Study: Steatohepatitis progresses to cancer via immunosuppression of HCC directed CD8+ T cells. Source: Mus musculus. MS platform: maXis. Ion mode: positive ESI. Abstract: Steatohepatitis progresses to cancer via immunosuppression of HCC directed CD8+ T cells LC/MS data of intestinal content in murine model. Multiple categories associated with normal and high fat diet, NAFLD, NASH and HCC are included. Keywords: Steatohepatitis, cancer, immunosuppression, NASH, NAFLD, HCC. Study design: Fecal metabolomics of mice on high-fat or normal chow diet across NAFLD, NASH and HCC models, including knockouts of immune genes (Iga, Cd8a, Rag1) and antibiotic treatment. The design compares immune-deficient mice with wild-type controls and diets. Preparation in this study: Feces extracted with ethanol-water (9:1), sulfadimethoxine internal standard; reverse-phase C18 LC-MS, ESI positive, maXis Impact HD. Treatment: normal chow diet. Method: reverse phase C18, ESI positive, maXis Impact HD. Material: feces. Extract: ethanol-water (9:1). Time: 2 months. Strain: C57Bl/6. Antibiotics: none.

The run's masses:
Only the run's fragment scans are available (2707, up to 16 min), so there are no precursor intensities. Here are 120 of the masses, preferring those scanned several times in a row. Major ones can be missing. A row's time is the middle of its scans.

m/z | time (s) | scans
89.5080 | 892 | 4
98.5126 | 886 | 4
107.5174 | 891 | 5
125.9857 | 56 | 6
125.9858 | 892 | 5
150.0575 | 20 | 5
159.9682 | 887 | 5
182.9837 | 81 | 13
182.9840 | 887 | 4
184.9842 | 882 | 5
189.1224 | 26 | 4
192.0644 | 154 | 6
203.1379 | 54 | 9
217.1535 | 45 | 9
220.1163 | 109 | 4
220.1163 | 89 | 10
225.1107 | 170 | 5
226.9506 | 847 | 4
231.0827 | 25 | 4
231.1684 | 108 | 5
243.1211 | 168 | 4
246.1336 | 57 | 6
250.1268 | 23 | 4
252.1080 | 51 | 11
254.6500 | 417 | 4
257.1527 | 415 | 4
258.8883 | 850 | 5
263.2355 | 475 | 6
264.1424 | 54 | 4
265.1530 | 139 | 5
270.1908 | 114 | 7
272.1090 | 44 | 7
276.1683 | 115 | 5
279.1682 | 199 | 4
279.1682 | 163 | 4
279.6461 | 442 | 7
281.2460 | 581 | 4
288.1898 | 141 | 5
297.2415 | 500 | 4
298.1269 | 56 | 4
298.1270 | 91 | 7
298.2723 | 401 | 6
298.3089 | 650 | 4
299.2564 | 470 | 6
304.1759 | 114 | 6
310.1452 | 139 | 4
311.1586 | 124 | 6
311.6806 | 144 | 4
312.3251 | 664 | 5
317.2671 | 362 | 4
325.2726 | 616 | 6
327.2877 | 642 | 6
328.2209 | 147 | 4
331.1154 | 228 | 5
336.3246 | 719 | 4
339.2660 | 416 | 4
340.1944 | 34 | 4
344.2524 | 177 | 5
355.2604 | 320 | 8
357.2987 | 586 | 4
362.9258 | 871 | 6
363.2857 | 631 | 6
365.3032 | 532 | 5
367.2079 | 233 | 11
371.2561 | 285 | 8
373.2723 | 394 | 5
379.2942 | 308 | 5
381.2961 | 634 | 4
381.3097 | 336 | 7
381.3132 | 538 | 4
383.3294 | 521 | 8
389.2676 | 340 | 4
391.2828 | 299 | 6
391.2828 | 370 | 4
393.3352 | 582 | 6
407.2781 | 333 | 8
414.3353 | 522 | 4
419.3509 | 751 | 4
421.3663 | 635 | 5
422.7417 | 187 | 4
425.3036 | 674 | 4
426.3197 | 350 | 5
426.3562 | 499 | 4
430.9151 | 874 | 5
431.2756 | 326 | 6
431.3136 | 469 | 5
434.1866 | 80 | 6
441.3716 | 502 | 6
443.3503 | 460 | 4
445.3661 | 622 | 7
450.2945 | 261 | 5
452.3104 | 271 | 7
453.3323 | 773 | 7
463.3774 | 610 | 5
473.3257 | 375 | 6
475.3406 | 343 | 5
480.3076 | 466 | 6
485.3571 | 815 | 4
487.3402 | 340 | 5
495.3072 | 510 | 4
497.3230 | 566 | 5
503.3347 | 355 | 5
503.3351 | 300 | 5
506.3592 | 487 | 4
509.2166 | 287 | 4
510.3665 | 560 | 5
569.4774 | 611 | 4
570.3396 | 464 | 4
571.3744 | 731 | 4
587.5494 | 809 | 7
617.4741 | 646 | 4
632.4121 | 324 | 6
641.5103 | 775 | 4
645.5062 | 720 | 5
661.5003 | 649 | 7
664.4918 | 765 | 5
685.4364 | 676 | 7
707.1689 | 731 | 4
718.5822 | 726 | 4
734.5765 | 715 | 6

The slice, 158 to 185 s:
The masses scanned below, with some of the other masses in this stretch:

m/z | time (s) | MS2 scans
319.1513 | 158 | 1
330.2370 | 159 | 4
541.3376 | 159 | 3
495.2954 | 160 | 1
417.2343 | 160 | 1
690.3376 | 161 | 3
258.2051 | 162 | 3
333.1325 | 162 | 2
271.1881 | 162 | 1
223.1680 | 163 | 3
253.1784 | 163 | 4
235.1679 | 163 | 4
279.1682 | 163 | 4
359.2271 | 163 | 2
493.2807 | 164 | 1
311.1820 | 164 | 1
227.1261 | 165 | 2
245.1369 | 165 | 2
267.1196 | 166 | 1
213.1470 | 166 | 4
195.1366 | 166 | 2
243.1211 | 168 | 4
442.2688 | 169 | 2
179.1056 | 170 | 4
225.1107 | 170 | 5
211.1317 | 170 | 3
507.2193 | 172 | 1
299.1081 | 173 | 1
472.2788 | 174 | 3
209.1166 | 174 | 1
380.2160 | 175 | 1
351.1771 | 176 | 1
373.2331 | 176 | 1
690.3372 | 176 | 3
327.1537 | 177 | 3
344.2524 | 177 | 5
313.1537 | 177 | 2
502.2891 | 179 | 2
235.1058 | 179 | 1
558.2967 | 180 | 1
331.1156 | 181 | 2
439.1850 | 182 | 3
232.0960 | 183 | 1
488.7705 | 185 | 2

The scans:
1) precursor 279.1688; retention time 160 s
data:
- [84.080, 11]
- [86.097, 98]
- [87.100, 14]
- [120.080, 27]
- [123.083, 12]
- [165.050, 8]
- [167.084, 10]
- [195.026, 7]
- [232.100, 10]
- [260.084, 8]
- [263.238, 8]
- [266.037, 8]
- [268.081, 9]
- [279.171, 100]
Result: Ion C15H23N2O3+, likely [M+H]+ of C15H22N2O3; structure open.
Annotated peaks:
  279.171 = C15H23N2O3+ (precursor)
  167.084 = C13H11+
  120.080 = C8H10N+
  86.097 = C5H12N+
  84.080 = C5H10N+

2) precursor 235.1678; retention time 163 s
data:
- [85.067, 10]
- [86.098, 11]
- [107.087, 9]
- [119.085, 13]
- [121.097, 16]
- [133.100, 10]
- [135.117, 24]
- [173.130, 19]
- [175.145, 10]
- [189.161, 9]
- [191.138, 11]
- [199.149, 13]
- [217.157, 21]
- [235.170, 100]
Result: Neutral losses: H2O to 217.157, CH2O2 to 189.161. Fragments with one fitting formula: 135.117 C10H15+, 119.085 C9H11+, 86.098 C5H12N+. Often a marker: 86.098 (leucine or isoleucine immonium); isomers are possible.

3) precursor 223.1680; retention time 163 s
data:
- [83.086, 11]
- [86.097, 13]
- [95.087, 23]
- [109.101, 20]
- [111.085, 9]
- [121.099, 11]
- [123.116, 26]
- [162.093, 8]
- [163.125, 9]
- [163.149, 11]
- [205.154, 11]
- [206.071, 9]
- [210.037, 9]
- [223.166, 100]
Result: Fragments with one fitting formula: 163.149 C12H19+, 123.116 C9H15+, 109.101 C8H13+, 86.097 C5H12N+, 83.086 C6H11+. Often a marker: 86.097 (leucine or isoleucine immonium); isomers are possible.

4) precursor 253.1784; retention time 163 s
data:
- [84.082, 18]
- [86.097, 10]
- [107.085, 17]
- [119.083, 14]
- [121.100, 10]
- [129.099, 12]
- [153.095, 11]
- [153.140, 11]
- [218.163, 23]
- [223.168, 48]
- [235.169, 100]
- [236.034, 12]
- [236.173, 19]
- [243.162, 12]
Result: Neutral losses: H2O to 235.169, CH2O to 223.168. Fragments with one fitting formula: 86.097 C5H12N+.

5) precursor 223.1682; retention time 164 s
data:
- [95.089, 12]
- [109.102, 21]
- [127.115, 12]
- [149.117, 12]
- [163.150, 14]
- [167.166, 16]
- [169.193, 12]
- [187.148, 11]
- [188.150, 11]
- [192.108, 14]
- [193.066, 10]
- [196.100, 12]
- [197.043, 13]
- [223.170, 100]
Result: Best ion formula, uncertain: C14H23O2+.

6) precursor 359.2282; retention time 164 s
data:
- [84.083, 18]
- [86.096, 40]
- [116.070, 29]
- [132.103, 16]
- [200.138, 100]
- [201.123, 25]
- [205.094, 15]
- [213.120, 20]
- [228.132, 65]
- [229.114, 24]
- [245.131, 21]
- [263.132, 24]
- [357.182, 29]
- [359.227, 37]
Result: Ion C16H31N4O5+, likely [M+H]+ of C16H30N4O5; structure open. This scan alone may not settle the call.
Annotated peaks:
  359.227 = C16H31N4O5+ (precursor)
  263.132 = C9H19N4O5+
  228.132 = C10H18N3O3+
  213.120 = C5H17N4O5+
  201.123 = C9H17N2O3+
  200.138 = C9H18N3O2+
  132.103 = C6H14NO2+
  116.070 = C5H10NO2+
  86.096 = C5H12N+

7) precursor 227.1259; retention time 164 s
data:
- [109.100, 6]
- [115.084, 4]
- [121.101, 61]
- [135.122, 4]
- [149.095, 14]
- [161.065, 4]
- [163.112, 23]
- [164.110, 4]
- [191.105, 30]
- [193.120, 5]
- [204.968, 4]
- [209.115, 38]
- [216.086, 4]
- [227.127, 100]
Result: The ion is C12H19O4+.
Annotated peaks:
  227.127 = C12H19O4+ (precursor)
  209.115 = C12H17O3+
  191.105 = C12H15O2+
  163.112 = C11H15O+
  149.095 = C10H13O+
  121.101 = C9H13+
  109.100 = C8H13+

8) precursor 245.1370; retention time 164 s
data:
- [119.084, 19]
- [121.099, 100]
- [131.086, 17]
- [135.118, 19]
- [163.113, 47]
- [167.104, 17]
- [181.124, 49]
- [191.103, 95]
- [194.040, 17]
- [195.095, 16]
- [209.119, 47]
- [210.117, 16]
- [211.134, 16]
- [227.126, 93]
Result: Best ion formula, uncertain: C12H21O5+. This scan alone may not settle the call.

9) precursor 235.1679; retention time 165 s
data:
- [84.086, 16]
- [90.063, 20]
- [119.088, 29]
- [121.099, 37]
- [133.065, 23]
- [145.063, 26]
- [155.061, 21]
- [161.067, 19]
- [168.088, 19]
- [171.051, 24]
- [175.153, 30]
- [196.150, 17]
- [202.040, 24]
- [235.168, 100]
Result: Best ion formula, uncertain: C15H23O2+. This scan alone may not settle the call. Much of the strong signal is not assigned to this ion.

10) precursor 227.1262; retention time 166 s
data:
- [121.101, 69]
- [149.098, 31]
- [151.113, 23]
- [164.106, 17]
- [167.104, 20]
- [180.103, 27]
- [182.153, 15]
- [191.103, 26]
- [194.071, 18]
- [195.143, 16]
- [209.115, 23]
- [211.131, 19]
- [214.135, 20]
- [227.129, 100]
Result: Best ion formula, uncertain: C12H19O4+. Much of the strong signal is not assigned to this ion.

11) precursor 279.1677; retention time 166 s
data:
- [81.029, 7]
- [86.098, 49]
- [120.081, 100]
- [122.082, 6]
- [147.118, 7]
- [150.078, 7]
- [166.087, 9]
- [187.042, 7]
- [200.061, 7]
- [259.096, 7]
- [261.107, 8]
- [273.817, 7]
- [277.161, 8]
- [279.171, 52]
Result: [M+H]+ of C15H22N2O3; a weak lead is H-Leu-Phe-OH, CC(C)CC(N)C(=O)NC(Cc1ccccc1)C(=O)O or something close to it.
Annotated peaks:
  279.171 = C15H23N2O3+ (precursor)
  166.087 = C9H12NO2+
  122.082 = C4H12NO3+
  120.081 = C8H10N+
Chance of each structure for C15H22N2O3 [M+H]+:
  H-Leu-Phe-OH, CC(C)CC(N)C(=O)NC(Cc1ccccc1)C(=O)O 15%
  not listed 85%

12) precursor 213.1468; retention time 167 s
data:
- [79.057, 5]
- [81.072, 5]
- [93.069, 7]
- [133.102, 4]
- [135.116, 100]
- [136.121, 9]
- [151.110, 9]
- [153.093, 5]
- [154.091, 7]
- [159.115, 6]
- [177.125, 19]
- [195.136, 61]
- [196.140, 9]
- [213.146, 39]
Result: Ion C12H21O3+, likely [M+H]+ of C12H20O3; structure open.
Annotated peaks:
  213.146 = C12H21O3+ (precursor)
  195.136 = C12H19O2+
  159.115 = C12H15+
  151.110 = C10H15O+
  135.116 = C10H15+
  93.069 = C7H9+
Chance of each structure for C12H20O3 [M+H]+:
  cucurbic acid, CCC=CCC1C(O)CCC1CC(=O)O 26%
  not listed 74%

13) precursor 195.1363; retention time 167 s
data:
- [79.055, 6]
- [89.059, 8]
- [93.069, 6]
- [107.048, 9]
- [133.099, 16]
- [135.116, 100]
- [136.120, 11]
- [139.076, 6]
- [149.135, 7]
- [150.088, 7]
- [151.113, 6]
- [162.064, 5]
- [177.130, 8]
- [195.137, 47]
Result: Elutes with scan 12, and together they fit one molecule, C12H20O3, as [M+H]+ there and [M+H-H2O]+ here. That would make the ion C12H19O2+.
Annotated peaks:
  195.137 = C12H19O2+ (precursor)
  135.116 = C10H15+
  107.048 = C7H7O+
  93.069 = C7H9+
  79.055 = C6H7+
Chance of each structure for C12H18O2 [M+H]+:
  C=C(C)C1CC=C(C)C(OC(C)=O)C1 23%
  3,4,4a,5,6,7,7a,8,9,10-decahydrocyclopenta[i]chromen-2-one, O=C1CCC2CCCC3CCCC32O1 9%
  C=C1CCC2C(OC(C)=O)C1C2(C)C 4%
  2-[(1R)-2-pent-2-enylcyclopent-2-en-1-yl]acetic acid, CCC=CCC1=CCCC1CC(=O)O 4%
  not listed 60%

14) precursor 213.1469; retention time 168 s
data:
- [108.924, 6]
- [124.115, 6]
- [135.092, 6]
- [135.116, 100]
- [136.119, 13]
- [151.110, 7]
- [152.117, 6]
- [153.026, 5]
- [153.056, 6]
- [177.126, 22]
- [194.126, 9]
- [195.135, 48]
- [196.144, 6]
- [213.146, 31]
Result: Ion C12H21O3+, likely [M+H]+ of C12H20O3; structure open. This scan alone may not settle the call.
Annotated peaks:
  213.146 = C12H21O3+ (precursor)
  177.126 = C12H17O+
  151.110 = C10H15O+
  135.116 = C10H15+
Chance of each structure for C12H20O3 [M+H]+:
  cucurbic acid, CCC=CCC1C(O)CCC1CC(=O)O 44%
  CCC=CCC1CCC(O)C1CC(=O)O 4%
  CCCCCC12OC(=O)CC1CCC2O 3%
  not listed 49%

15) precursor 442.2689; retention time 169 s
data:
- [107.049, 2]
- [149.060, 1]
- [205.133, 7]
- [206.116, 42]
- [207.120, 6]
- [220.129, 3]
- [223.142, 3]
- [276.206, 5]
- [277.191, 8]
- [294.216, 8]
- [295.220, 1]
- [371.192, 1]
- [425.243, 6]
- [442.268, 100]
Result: Ion C25H36N3O4+, likely [M+H]+ of C25H35N3O4; structure open. Likely class: Phenols.
Annotated peaks:
  425.243 = C25H33N2O4+
  294.216 = C16H28N3O2+
  277.191 = C16H25N2O2+
  276.206 = C16H26N3O+
  223.142 = C12H19N2O2+
  220.129 = C8H18N3O4+
  206.116 = C12H16NO2+
  205.133 = C12H17N2O+
  107.049 = C7H7O+
Chance of each structure for C25H35N3O4 [M+H]+:
  NCCCCN(CCCNC(=O)CCc1ccc(O)cc1)C(=O)CCc1ccc(O)cc1 (in silico) 11%
  O=C(CCc1ccc(O)cc1)NCCCCNCCCNC(=O)CCc1ccc(O)cc1 (in silico) 5%
  not listed 84%

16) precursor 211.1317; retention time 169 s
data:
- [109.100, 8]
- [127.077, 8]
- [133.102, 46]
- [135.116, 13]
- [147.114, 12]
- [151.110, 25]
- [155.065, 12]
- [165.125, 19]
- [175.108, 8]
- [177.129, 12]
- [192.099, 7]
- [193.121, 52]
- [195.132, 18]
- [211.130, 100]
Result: The ion is C12H19O3+.
Annotated peaks:
  211.130 = C12H19O3+ (precursor)
  193.121 = C12H17O2+
  151.110 = C10H15O+
  135.116 = C10H15+
  133.102 = C10H13+
  109.100 = C8H13+

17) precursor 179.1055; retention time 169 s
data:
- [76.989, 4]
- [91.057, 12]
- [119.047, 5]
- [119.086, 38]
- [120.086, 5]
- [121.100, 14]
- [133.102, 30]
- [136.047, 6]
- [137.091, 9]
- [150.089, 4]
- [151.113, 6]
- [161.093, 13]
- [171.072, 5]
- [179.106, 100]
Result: Ion C11H15O2+, likely [M+H]+ of C11H14O2; structure open. This scan alone may not settle the call.
Annotated peaks:
  179.106 = C11H15O2+ (precursor)
  133.102 = C10H13+
  121.100 = C9H13+
  119.086 = C9H11+

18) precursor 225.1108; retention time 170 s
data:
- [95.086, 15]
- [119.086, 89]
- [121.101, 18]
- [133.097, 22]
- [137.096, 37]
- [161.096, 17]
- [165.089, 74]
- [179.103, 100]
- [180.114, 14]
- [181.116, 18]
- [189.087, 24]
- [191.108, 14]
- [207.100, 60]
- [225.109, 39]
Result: Ion C12H17O4+, likely [M+H]+ of C12H16O4; structure open.
Annotated peaks:
  225.109 = C12H17O4+ (precursor)
  207.100 = C12H15O3+
  165.089 = C10H13O2+
  161.096 = C11H13O+
  137.096 = C9H13O+
  121.101 = C9H13+
  119.086 = C9H11+
  95.086 = C7H11+

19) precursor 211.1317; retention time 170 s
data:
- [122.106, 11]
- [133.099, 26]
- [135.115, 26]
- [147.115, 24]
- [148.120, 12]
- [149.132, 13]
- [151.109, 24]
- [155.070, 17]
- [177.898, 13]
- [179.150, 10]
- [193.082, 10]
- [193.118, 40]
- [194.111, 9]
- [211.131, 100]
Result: The ion is C12H19O3+.

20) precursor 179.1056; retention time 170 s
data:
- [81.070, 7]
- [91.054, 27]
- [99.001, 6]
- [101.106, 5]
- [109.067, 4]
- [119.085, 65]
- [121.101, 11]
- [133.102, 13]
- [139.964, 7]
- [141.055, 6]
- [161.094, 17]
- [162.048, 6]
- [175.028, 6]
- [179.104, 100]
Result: Neutral losses: C2H4O2 to 119.085. Tentative formulas, best first: C11H15O2+, score 0.91. Under C11H15O2+: fragment formulas: 133.102 C10H13+, 121.101 C9H13+, 119.085 C9H11+, 91.054 C7H7+, 81.070 C6H9+.

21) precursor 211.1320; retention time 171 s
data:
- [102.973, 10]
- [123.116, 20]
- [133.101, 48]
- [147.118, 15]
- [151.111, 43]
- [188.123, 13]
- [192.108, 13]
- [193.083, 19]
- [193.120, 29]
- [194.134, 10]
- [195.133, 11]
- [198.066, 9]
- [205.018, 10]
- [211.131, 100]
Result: The ion is C12H19O3+.

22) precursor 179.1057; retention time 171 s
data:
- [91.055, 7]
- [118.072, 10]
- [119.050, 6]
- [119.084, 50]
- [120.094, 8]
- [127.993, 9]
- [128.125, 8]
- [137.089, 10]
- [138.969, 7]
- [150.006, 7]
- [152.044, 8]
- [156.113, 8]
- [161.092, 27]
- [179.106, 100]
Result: Ion C11H15O2+, likely [M+H]+ of C11H14O2; structure open.

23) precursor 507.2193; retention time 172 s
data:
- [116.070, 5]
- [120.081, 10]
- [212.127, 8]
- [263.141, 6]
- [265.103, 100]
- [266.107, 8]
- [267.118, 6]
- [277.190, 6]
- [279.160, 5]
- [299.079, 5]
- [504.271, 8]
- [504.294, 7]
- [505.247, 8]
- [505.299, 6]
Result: Fragments with one fitting formula: 120.081 C8H10N+, 116.070 C5H10NO2+.

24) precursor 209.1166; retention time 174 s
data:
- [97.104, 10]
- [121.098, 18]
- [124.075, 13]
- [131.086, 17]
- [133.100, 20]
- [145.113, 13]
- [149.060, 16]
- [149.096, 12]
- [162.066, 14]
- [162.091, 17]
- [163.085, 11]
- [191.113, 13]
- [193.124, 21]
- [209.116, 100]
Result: Best ion formula, uncertain: C12H17O3+.

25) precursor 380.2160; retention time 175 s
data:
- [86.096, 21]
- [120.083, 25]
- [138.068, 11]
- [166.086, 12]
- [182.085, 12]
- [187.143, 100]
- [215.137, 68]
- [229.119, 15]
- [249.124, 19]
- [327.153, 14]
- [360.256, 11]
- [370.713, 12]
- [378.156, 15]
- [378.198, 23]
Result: Fragments with one fitting formula: 86.096 C5H12N+. Often a marker: 86.096 (leucine or isoleucine immonium); isomers are possible.

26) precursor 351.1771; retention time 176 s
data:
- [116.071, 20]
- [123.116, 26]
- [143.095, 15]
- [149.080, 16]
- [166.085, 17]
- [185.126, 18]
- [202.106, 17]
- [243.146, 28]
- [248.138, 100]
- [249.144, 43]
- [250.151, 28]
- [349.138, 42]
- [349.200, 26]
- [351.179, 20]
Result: Best ion formula, uncertain: C14H27N2O8+. The call may need more than this one scan.
Annotated peaks:
  351.179 = C14H27N2O8+ (precursor)
  202.106 = C9H16NO4+
  185.126 = C9H17N2O2+
  166.085 = C9H12NO2+
  149.080 = C6H13O4+
  123.116 = C9H15+
  116.071 = C5H10NO2+

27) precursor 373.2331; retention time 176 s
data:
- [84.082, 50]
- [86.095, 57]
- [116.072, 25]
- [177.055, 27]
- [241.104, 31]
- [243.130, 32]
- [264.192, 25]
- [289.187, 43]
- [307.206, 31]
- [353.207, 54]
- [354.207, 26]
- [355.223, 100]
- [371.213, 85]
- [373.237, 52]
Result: Neutral losses: H2O to 355.223. Fragments with one fitting formula: 86.095 C5H12N+. Often a marker: 86.095 (leucine or isoleucine immonium); isomers are possible.

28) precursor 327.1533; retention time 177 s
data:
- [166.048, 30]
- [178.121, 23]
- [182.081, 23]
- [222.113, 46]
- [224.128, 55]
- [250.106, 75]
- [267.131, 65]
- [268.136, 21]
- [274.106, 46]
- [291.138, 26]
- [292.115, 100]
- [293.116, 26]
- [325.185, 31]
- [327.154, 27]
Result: Best ion formula, uncertain: C15H23N2O6+.
Annotated peaks:
  327.154 = C15H23N2O6+ (precursor)
  292.115 = C15H18NO5+
  274.106 = C15H16NO4+
  267.131 = C13H19N2O4+
  250.106 = C13H16NO4+
  224.128 = C12H18NO3+
  222.113 = C12H16NO3+
  182.081 = C9H12NO3+
  178.121 = C11H16NO+
  166.048 = C8H8NO3+

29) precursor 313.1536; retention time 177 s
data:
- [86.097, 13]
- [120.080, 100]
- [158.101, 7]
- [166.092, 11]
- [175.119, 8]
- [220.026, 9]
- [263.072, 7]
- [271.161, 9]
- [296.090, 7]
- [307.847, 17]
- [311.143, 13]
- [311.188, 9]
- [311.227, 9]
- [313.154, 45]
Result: [M+H]+ of C18H20N2O3; a weak lead is Phe-Phe, NC(Cc1ccccc1)C(=O)NC(Cc1ccccc1)C(=O)O or something close to it.
Annotated peaks:
  313.154 = C18H21N2O3+ (precursor)
  120.080 = C8H10N+
  86.097 = C5H12N+

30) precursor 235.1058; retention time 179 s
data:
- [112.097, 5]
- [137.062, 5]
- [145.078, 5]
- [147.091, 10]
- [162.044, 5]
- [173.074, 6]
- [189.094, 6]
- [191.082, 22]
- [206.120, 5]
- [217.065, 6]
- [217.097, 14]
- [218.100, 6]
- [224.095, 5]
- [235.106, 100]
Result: Best ion formula, uncertain: C12H15N2O3+.

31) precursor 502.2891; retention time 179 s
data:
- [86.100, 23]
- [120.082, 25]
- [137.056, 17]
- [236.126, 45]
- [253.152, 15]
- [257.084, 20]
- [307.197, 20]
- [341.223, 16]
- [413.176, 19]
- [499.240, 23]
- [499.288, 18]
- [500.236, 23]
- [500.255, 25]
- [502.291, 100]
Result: Not annotated.

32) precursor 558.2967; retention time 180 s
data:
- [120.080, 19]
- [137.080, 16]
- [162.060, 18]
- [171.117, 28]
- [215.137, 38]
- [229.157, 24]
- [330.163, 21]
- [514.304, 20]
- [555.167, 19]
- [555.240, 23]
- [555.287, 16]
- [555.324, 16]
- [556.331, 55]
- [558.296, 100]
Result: Neutral losses: CO2 to 514.304. Fragments with one fitting formula: 171.117 C13H15+, 120.080 C8H10N+. Often a marker: 120.080 (phenylalanine immonium); isomers are possible.

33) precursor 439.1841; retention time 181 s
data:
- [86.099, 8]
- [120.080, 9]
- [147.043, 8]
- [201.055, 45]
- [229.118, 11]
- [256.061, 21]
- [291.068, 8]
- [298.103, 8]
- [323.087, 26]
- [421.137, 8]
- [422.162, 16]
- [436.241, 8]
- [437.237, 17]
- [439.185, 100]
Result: The ion is C24H27N2O6+. This scan alone may not settle the call.
Annotated peaks:
  439.185 = C24H27N2O6+ (precursor)
  422.162 = C24H24NO6+
  323.087 = C19H15O5+
  256.061 = C14H10NO4+
  229.118 = C10H17N2O4+
  201.055 = C12H9O3+
  147.043 = C9H7O2+
  120.080 = C8H10N+

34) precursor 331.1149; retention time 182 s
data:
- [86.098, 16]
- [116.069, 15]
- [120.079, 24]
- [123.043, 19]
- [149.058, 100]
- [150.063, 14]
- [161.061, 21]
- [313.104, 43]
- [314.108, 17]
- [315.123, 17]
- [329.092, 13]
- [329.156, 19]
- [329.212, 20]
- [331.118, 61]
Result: Neutral losses: H2O to 313.104. Fragments with one fitting formula: 116.069 C5H10NO2+.

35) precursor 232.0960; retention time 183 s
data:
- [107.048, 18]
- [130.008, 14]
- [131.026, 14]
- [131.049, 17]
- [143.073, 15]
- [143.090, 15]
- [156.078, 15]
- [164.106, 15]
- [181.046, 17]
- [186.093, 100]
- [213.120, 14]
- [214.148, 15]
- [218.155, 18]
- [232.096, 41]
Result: Best ion formula, uncertain: C13H14NO3+.

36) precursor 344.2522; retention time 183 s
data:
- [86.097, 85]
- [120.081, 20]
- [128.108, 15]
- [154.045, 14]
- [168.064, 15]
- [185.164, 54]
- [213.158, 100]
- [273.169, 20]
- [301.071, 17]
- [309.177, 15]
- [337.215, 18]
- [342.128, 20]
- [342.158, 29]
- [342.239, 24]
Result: Ion C17H34N3O4+, likely [M+H]+ of C17H33N3O4; structure open. This scan alone may not settle the call.
Annotated peaks:
  213.158 = C11H21N2O2+
  185.164 = C10H21N2O+
  168.064 = C8H10NO3+
  128.108 = C7H14NO+
  120.081 = C8H10N+
  86.097 = C5H12N+
Chance of each structure for C17H33N3O4 [M+H]+:
  Ile-Val-Ile, CCC(C)C(N)C(=O)NC(C(=O)NC(C(=O)O)C(C)CC)C(C)C 15%
  Leu-Val-Ile, CCC(C)C(NC(=O)C(NC(=O)C(N)CC(C)C)C(C)C)C(=O)O 6%
  Leu-Val-Leu, CC(C)CC(N)C(=O)NC(C(=O)NC(CC(C)C)C(=O)O)C(C)C 4%
  Val-Ile-Ile, CCC(C)C(NC(=O)C(NC(=O)C(N)C(C)C)C(C)CC)C(=O)O 4%
  Ile-Val-Leu, CCC(C)C(N)C(=O)NC(C(=O)NC(CC(C)C)C(=O)O)C(C)C 4%
  not listed 67%

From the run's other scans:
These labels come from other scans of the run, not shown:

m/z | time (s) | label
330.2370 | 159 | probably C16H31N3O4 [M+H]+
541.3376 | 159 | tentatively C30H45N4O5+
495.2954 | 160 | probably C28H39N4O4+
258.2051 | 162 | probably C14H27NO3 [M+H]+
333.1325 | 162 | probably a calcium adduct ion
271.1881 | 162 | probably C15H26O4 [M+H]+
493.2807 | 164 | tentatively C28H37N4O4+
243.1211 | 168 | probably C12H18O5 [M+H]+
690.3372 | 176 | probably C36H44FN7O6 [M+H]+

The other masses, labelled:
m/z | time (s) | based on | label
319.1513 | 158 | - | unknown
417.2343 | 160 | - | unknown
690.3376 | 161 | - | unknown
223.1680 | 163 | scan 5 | tentatively C14H23O2+
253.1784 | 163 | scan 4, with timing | probably [M+H-H2O]+ of the molecule that gives 271.1881 (C15H26O4)
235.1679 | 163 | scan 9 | tentatively C15H23O2+ (the spectrum may be mixed)
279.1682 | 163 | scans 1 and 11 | tentatively H-Leu-Phe-OH or an isomer, C15H22N2O3 [M+H]+
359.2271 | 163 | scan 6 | probably C16H30N4O5 [M+H]+
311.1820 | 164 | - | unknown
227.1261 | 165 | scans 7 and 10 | C12H19O4+
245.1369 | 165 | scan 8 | tentatively C12H21O5+
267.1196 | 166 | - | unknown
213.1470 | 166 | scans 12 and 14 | probably C12H20O3 [M+H]+
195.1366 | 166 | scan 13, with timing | probably [M+H-H2O]+ of the molecule that gives 213.1470 (C12H20O3)
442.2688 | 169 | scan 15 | probably C25H35N3O4 [M+H]+
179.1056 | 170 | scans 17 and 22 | probably C11H14O2 [M+H]+
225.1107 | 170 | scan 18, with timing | probably [M+H-H2O]+ of the molecule that gives 243.1211 (C12H18O5)
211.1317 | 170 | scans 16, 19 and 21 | C12H19O3+
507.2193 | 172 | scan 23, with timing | probably [2M+Na]+ of the molecule that gives 243.1211 (C12H18O5)
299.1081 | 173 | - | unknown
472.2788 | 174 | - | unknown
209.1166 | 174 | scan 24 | tentatively C12H17O3+
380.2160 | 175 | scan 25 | unknown
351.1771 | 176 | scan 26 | tentatively C14H27N2O8+
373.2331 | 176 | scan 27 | unknown
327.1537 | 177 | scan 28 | tentatively C15H23N2O6+
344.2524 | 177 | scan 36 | probably C17H33N3O4 [M+H]+
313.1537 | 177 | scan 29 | tentatively Phe-Phe or an isomer, C18H20N2O3 [M+H]+
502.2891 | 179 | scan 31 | unknown
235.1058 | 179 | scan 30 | tentatively C12H15N2O3+
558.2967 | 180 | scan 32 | unknown
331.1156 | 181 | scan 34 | unknown
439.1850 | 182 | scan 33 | probably C24H27N2O6+
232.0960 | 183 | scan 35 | tentatively C13H14NO3+
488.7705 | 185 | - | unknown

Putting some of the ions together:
- At 162 s, 2 masses probably come from one molecule, C15H26O4: 271.1881 [M+H]+ and 253.1784 [M+H-H2O]+.
- At 166 s, 2 masses probably come from one molecule, C12H20O3: 213.1470 [M+H]+ and 195.1366 [M+H-H2O]+.
- At 168 s, 3 masses probably come from one molecule, C12H18O5: 243.1211 [M+H]+, 225.1107 [M+H-H2O]+ and 507.2193 [2M+Na]+.